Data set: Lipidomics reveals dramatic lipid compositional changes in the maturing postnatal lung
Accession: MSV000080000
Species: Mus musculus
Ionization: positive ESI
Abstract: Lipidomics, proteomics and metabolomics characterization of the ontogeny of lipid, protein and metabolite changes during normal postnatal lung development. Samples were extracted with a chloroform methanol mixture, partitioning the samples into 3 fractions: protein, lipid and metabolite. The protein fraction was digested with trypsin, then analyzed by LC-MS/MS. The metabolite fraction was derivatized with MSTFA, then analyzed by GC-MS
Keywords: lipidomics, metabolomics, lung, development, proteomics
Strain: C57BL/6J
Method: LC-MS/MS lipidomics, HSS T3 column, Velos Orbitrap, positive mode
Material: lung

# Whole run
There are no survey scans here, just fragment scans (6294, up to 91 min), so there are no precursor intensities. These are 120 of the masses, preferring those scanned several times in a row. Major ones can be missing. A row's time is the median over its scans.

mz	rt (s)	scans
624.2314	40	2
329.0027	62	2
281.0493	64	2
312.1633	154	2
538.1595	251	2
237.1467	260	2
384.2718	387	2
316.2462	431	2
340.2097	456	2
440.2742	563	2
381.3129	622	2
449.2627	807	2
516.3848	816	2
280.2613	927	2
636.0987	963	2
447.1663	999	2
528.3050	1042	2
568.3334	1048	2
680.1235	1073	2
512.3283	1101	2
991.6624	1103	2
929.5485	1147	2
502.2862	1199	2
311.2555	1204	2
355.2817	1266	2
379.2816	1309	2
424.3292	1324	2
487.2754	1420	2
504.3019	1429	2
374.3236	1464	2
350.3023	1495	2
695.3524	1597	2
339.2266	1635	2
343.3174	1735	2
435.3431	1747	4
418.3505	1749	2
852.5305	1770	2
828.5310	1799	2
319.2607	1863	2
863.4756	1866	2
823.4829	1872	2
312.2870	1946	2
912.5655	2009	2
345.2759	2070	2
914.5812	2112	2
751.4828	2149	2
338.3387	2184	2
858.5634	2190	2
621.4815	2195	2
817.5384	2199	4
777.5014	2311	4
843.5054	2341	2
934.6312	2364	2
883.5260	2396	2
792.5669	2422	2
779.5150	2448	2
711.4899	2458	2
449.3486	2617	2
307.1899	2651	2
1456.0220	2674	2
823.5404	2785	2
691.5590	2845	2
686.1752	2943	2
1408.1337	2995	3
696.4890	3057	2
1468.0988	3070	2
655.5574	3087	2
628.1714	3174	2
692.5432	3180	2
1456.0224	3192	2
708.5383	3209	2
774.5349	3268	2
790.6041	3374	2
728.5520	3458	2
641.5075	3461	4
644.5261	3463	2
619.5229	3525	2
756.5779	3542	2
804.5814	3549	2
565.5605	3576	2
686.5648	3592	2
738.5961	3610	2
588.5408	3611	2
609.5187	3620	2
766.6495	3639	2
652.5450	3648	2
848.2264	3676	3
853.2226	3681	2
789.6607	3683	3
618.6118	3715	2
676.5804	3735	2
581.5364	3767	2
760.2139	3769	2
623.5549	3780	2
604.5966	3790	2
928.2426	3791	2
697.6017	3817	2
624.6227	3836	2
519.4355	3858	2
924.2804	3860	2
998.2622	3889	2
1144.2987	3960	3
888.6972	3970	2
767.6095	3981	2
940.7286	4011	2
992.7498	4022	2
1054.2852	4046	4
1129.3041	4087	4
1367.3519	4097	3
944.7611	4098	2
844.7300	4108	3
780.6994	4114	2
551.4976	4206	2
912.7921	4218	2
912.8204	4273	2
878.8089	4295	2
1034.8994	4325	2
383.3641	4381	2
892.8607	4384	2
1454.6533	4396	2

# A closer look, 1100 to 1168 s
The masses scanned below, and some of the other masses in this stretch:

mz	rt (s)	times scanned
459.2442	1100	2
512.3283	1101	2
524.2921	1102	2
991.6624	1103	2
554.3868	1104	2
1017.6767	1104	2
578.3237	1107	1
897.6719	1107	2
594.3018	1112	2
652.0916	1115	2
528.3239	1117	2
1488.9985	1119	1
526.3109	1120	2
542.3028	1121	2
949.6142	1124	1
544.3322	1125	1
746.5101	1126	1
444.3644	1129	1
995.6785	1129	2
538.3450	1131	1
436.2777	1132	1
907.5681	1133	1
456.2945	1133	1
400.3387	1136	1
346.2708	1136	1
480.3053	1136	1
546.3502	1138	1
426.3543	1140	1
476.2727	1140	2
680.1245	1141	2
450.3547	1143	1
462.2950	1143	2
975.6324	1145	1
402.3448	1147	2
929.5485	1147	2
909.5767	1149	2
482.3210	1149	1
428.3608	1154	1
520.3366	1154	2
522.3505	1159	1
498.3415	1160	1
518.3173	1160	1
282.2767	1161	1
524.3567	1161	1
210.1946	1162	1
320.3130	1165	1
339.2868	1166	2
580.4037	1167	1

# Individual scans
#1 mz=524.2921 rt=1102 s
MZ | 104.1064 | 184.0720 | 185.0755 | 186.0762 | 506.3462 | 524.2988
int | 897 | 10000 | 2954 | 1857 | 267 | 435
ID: A weak lead: PC 16:1;O, C24H46NO9P, [M+H]+.
Peaks:
  104.1064 C5H14NO+
  184.0720 C5H15NO4P+
  524.2988 precursor

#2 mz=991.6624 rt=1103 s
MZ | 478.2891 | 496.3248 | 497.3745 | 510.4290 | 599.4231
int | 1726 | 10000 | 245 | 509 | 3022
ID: The ion is C48H101N2O14P2+. A better scan would help confirm this.
Peaks:
  478.2891 C23H45NO7P+
  496.3248 C27H46NO7+
  599.4231 C30H64O9P+

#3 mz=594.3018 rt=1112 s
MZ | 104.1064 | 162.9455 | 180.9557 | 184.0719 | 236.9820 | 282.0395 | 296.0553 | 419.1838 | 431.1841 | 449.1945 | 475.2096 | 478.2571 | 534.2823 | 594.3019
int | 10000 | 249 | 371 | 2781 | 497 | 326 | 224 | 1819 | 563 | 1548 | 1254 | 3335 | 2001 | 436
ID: Losses from the precursor: C2H4O2 to 534.2823. Candidate ion formulas, none certain: C29H49NNaO8S+ 0.53. If right, neutral C29H49NO8S, [M+Na]+. If C29H49NNaO8S+: assigned ions: 534.2823 C27H45NNaO6S+, 475.2096 C24H36NaO6S+, 449.1945 C22H34NaO6S+, 431.1841 C22H32NaO5S+, 419.1838 C21H32NaO5S+, 236.9820 C8H6NaO5S+, 184.0719 C10H11NNaO+, 104.1064 C5H14NO+.

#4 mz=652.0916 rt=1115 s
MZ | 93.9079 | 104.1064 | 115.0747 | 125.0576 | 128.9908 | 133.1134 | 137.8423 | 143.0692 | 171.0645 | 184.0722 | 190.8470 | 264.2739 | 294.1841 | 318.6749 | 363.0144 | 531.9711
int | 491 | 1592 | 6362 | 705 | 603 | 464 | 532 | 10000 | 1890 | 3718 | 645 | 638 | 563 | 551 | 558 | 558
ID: Small ions: 143.0692 C7H11O3+, 115.0747 C6H11O2+, 104.1064 C5H14NO+. Often a marker: 104.1064 (choline); isomers are possible.

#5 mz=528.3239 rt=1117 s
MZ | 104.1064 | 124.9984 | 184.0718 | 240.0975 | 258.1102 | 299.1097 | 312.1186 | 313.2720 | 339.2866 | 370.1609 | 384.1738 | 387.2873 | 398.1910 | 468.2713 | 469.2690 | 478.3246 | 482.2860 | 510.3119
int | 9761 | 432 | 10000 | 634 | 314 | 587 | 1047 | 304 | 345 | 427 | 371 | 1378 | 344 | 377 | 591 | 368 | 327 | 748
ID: A weak lead: LPC 16:0;O2, C24H50NO9P, [M+H]+. A better scan would help confirm this.
Peaks:
  104.1064 C5H14NO+
  124.9984 C2H6O4P+
  184.0718 C5H15NO4P+
  240.0975 C8H19NO5P+
  312.1186 C11H23NO7P+
  370.1609 C14H29NO8P+

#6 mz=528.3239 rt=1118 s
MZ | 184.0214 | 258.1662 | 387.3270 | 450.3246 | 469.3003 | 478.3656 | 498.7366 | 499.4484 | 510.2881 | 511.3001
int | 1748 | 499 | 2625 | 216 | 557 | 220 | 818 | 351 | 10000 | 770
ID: Ion formula probably C24H51NO9P+. A better scan would help confirm this. Some main peaks are unassigned, so the spectrum may be mixed.

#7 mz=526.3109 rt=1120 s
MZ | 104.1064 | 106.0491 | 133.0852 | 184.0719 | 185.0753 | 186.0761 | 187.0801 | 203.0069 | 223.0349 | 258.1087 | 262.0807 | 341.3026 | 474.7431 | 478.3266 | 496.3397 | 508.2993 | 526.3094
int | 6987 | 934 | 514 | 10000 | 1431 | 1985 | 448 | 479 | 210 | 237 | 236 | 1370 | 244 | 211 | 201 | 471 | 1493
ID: Probably LPS 18:0, C24H48NO9P, as [M+H]+.
Peaks:
  104.1064 C5H14NO+
  106.0491 C3H8NO3+
  133.0852 C6H13O3+
  184.0719 C5H15NO4P+
  341.3026 C21H41O3+
  508.2993 C24H47NO8P+
  526.3094 precursor

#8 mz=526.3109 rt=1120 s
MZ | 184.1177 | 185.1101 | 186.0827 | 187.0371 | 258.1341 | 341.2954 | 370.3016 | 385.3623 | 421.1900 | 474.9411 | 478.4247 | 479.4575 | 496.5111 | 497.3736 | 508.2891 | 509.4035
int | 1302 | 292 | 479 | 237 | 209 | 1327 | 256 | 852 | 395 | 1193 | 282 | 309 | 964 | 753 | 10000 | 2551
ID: The ion is C24H49NO9P+. A better scan would help confirm this. Some main peaks are unassigned, so the spectrum may be mixed.

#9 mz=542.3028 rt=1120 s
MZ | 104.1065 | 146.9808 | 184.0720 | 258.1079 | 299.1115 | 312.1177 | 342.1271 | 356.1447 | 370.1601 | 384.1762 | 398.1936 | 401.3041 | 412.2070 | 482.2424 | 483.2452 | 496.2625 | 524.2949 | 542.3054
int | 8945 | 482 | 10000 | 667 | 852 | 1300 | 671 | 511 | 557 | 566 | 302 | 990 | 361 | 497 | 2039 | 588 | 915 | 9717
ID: Candidate ion formulas, none certain: C26H44N3O9+ 0.65. If right, neutral C26H43N3O9, [M+H]+. If C26H44N3O9+: assigned ions: 524.2949 C26H42N3O8+, 496.2625 C24H38N3O8+, 342.1271 C14H20N3O7+, 312.1177 C13H18N3O6+, 299.1115 C14H19O7+, 104.1065 C5H14NO+.

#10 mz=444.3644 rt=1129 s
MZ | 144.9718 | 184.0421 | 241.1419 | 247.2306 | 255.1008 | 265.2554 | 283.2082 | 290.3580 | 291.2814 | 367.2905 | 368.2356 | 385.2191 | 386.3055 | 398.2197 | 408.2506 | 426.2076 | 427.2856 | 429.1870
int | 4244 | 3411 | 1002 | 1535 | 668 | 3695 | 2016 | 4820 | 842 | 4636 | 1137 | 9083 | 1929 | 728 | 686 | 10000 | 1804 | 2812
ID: Ion formula probably C25H50NO5+. A better scan would help confirm this. Some main peaks are unassigned, so the spectrum may be mixed.

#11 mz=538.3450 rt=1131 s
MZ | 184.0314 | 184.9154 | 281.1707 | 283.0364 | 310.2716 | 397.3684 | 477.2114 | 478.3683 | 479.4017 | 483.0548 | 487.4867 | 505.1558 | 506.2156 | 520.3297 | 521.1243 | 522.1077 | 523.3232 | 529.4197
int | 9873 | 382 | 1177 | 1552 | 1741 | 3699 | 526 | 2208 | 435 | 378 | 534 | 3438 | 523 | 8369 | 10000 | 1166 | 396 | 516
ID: Ion formula probably C26H53NO8P+.

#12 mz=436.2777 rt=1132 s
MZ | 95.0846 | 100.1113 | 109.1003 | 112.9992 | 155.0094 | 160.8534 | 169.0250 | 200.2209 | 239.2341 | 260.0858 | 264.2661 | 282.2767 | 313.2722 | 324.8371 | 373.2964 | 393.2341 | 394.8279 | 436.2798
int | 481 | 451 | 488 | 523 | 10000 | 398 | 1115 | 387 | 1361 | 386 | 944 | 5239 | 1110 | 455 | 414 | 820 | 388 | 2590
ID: A weak lead: LPE O-16:2, C21H42NO6P, [M+H]+.
Peaks:
  95.0846 C7H11+
  100.1113 C6H14N+
  109.1003 C8H13+
  112.9992 CH6O4P+
  155.0094 C3H8O5P+
  169.0250 C4H10O5P+
  264.2661 C18H34N+
  282.2767 C18H36NO+
  313.2722 C19H37O3+
  436.2798 precursor

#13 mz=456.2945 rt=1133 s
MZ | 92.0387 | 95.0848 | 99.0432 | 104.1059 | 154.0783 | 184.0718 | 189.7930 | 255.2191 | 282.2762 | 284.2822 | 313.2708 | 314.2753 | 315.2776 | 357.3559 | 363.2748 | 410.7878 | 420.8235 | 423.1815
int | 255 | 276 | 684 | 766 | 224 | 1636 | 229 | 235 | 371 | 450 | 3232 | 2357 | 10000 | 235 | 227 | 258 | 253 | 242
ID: Losses from the precursor: C2H8NO4P to 315.2776. Small ions: 104.1059 C5H14NO+, 99.0432 C5H7O2+.

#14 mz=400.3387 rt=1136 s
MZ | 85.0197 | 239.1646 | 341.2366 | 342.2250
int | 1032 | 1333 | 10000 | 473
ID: The ion is C23H46NO4+. A better scan would help confirm this. Some main peaks are unassigned, so the spectrum may be mixed.

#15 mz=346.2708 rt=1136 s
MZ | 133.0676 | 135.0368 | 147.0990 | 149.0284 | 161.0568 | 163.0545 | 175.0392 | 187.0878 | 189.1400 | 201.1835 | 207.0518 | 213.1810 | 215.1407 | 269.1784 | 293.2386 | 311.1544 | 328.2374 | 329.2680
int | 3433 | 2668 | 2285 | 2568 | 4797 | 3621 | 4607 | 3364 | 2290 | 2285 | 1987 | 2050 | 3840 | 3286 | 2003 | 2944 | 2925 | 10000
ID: Ion formula probably C22H36NO2+. Some main peaks are unassigned, so the spectrum may be mixed.

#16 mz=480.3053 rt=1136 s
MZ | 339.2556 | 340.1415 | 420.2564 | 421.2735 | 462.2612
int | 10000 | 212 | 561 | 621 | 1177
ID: Ion formula probably C23H47NO7P+. A better scan would help confirm this.

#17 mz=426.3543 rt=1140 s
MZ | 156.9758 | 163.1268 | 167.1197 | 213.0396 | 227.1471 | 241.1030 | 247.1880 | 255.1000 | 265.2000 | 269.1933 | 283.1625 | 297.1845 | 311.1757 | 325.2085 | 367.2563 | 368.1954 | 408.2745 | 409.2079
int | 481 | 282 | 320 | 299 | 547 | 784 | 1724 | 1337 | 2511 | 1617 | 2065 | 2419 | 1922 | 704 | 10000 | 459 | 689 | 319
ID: Ion formula probably C25H48NO4+. A better scan would help confirm this. Some main peaks are unassigned, so the spectrum may be mixed.

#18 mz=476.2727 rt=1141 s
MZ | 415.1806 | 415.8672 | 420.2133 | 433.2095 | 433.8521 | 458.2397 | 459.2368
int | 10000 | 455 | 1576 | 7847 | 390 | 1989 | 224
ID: The ion is C21H44NNaO7P+. A better scan would help confirm this. Some main peaks are unassigned, so the spectrum may be mixed.

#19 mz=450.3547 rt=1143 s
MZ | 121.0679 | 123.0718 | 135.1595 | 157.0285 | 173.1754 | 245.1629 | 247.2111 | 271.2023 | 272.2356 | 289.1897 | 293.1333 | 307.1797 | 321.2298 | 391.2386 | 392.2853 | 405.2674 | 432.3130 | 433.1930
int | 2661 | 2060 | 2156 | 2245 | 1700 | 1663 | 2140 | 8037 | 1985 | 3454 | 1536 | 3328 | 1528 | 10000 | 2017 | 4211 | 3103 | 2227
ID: Ion formula probably C27H48NO4+.

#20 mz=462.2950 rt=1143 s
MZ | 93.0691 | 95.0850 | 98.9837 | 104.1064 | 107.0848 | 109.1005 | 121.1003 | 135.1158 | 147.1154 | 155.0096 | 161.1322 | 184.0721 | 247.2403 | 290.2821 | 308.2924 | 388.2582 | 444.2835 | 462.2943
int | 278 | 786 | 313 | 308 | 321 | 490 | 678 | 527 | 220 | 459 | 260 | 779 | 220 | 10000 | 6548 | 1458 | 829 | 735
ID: Probably LPE O-18:3, C23H44NO6P, as [M+H]+.
Peaks:
  95.0850 C7H11+
  109.1005 C8H13+
  121.1003 C9H13+
  135.1158 C10H15+
  155.0096 C3H8O5P+
  184.0721 C5H15NO4P+
  290.2821 C20H36N+
  308.2924 C20H38NO+
  388.2582 C20H39NO4P+
  444.2835 C23H43NO5P+
  462.2943 precursor

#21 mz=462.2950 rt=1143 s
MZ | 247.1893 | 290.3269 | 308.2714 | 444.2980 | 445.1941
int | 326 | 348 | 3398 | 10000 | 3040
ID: Ion formula probably C23H45NO6P+. A better scan would help confirm this. Some main peaks are unassigned, so the spectrum may be mixed.

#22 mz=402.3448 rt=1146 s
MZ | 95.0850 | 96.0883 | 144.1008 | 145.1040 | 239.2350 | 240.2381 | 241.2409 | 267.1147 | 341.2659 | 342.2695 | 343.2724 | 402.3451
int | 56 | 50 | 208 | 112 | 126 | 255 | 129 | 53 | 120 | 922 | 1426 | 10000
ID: Losses from the precursor: C3H9N to 343.2724. Small ions: 144.1008 C7H14NO2+.

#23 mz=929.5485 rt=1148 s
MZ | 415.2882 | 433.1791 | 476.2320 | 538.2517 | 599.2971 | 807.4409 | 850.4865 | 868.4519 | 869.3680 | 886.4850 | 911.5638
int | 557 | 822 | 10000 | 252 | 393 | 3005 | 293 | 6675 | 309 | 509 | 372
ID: Ion formula probably C42H88N2NaO14P2+. Another ion of the same compound would help confirm this.

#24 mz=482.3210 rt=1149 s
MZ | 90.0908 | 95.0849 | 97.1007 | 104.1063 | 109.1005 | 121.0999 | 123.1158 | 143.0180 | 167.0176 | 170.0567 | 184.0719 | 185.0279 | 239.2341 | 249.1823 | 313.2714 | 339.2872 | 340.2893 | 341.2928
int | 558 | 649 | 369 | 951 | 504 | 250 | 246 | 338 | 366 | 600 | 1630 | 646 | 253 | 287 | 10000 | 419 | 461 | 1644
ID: Small ions: 109.1005 C8H13+, 104.1063 C5H14NO+, 95.0849 C7H11+, 90.0908 C4H12NO+. Candidate ion formulas, none certain: C23H49NO7P+ 0.15.

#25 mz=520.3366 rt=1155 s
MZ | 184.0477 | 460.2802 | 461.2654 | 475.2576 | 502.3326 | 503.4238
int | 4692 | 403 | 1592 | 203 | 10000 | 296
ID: The ion is C26H51NO7P+. A better scan would help confirm this.

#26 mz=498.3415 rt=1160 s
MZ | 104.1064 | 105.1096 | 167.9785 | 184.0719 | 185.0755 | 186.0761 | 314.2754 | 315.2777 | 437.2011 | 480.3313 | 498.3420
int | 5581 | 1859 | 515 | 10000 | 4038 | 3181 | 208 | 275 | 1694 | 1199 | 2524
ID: Losses from the precursor: H2O to 480.3313. Small ions: 104.1064 C5H14NO+. Often a marker: 104.1064 (choline); isomers are possible.

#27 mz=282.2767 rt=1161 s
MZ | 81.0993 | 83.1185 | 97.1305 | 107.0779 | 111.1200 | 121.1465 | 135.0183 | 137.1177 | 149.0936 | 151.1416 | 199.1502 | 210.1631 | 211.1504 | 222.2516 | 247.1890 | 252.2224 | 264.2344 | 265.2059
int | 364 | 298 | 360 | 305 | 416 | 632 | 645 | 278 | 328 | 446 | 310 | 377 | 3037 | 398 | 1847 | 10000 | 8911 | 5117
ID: Ion formula probably C18H36NO+. Some main peaks are unassigned, so the spectrum may be mixed.

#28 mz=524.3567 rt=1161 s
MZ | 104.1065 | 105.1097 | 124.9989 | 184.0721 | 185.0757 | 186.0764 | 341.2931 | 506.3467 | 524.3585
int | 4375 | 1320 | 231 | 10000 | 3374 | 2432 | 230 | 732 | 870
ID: The ion is C26H53NO7P+. Class: Glycerophospholipids. What was isolated is the M+2 isotope of that ion.

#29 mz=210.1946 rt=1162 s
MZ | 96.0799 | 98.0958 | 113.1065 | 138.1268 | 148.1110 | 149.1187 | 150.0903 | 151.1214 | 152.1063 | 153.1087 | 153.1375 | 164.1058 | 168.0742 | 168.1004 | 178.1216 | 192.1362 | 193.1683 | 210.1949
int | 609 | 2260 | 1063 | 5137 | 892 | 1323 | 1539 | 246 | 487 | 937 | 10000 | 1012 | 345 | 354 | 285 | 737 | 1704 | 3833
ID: Ion C12H24N3+, likely [M+H]+ of C12H23N3; structure open.
Peaks:
  96.0799 C6H10N+
  98.0958 C6H12N+
  113.1065 C6H13N2+
  138.1268 C9H16N+
  149.1187 C10H15N+•
  153.1375 C9H17N2+
  193.1683 C12H21N2+
  210.1949 precursor

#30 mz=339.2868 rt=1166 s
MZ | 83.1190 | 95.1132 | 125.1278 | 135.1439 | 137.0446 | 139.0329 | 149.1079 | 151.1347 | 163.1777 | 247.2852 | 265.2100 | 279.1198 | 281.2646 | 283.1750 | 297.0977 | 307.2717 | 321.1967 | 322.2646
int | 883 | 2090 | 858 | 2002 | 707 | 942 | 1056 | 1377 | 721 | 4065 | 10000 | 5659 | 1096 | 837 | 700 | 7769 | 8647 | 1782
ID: The ion is C21H39O3+. A better scan would help confirm this. Some main peaks are unassigned, so the spectrum may be mixed.

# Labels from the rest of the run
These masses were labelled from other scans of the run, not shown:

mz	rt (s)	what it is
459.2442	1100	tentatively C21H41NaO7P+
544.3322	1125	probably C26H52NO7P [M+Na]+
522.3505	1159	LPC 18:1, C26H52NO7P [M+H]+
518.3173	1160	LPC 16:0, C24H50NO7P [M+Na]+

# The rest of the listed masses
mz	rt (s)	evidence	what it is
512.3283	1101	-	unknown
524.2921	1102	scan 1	tentatively PC 16:1;O, C24H46NO9P [M+H]+
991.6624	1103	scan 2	probably C48H101N2O14P2+
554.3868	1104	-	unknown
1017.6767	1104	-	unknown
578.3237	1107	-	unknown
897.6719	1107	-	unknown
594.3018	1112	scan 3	unknown
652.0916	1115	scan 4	unknown
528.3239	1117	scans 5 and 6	tentatively LPC 16:0;O2, C24H50NO9P [M+H]+
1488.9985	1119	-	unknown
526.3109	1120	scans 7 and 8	likely LPS 18:0, C24H48NO9P [M+H]+
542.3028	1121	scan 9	unknown
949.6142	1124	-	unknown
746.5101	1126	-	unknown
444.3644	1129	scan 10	tentatively C25H50NO5+ (the spectrum may be mixed)
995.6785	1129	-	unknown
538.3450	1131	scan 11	tentatively C26H53NO8P+
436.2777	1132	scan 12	tentatively LPE O-16:2, C21H42NO6P [M+H]+
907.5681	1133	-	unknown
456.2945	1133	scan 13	unknown
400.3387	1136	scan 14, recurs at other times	probably C23H46NO4+ (the spectrum may be mixed) (perhaps background, or a peak's tail)
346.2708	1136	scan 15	tentatively C22H36NO2+ (the spectrum may be mixed)
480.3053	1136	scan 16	tentatively C23H47NO7P+
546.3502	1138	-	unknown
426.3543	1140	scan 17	tentatively C25H48NO4+ (the spectrum may be mixed)
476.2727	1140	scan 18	probably C21H44NNaO7P+ (the spectrum may be mixed)
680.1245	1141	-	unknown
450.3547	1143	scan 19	tentatively C27H48NO4+
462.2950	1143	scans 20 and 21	likely LPE O-18:3, C23H44NO6P [M+H]+
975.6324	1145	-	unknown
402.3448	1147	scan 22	unknown
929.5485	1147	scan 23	tentatively C42H88N2NaO14P2+
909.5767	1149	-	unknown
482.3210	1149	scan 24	unknown
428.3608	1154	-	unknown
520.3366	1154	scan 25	probably C26H51NO7P+
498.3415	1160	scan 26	unknown
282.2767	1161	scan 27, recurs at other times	tentatively C18H36NO+ (the spectrum may be mixed) (perhaps background, or a peak's tail)
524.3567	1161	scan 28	perhaps an isotope peak of C26H53NO7P+
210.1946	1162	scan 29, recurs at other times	probably C12H23N3 [M+H]+ (perhaps background, or a peak's tail)
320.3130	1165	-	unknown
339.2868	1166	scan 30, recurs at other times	probably C21H39O3+ (the spectrum may be mixed) (perhaps background, or a peak's tail)
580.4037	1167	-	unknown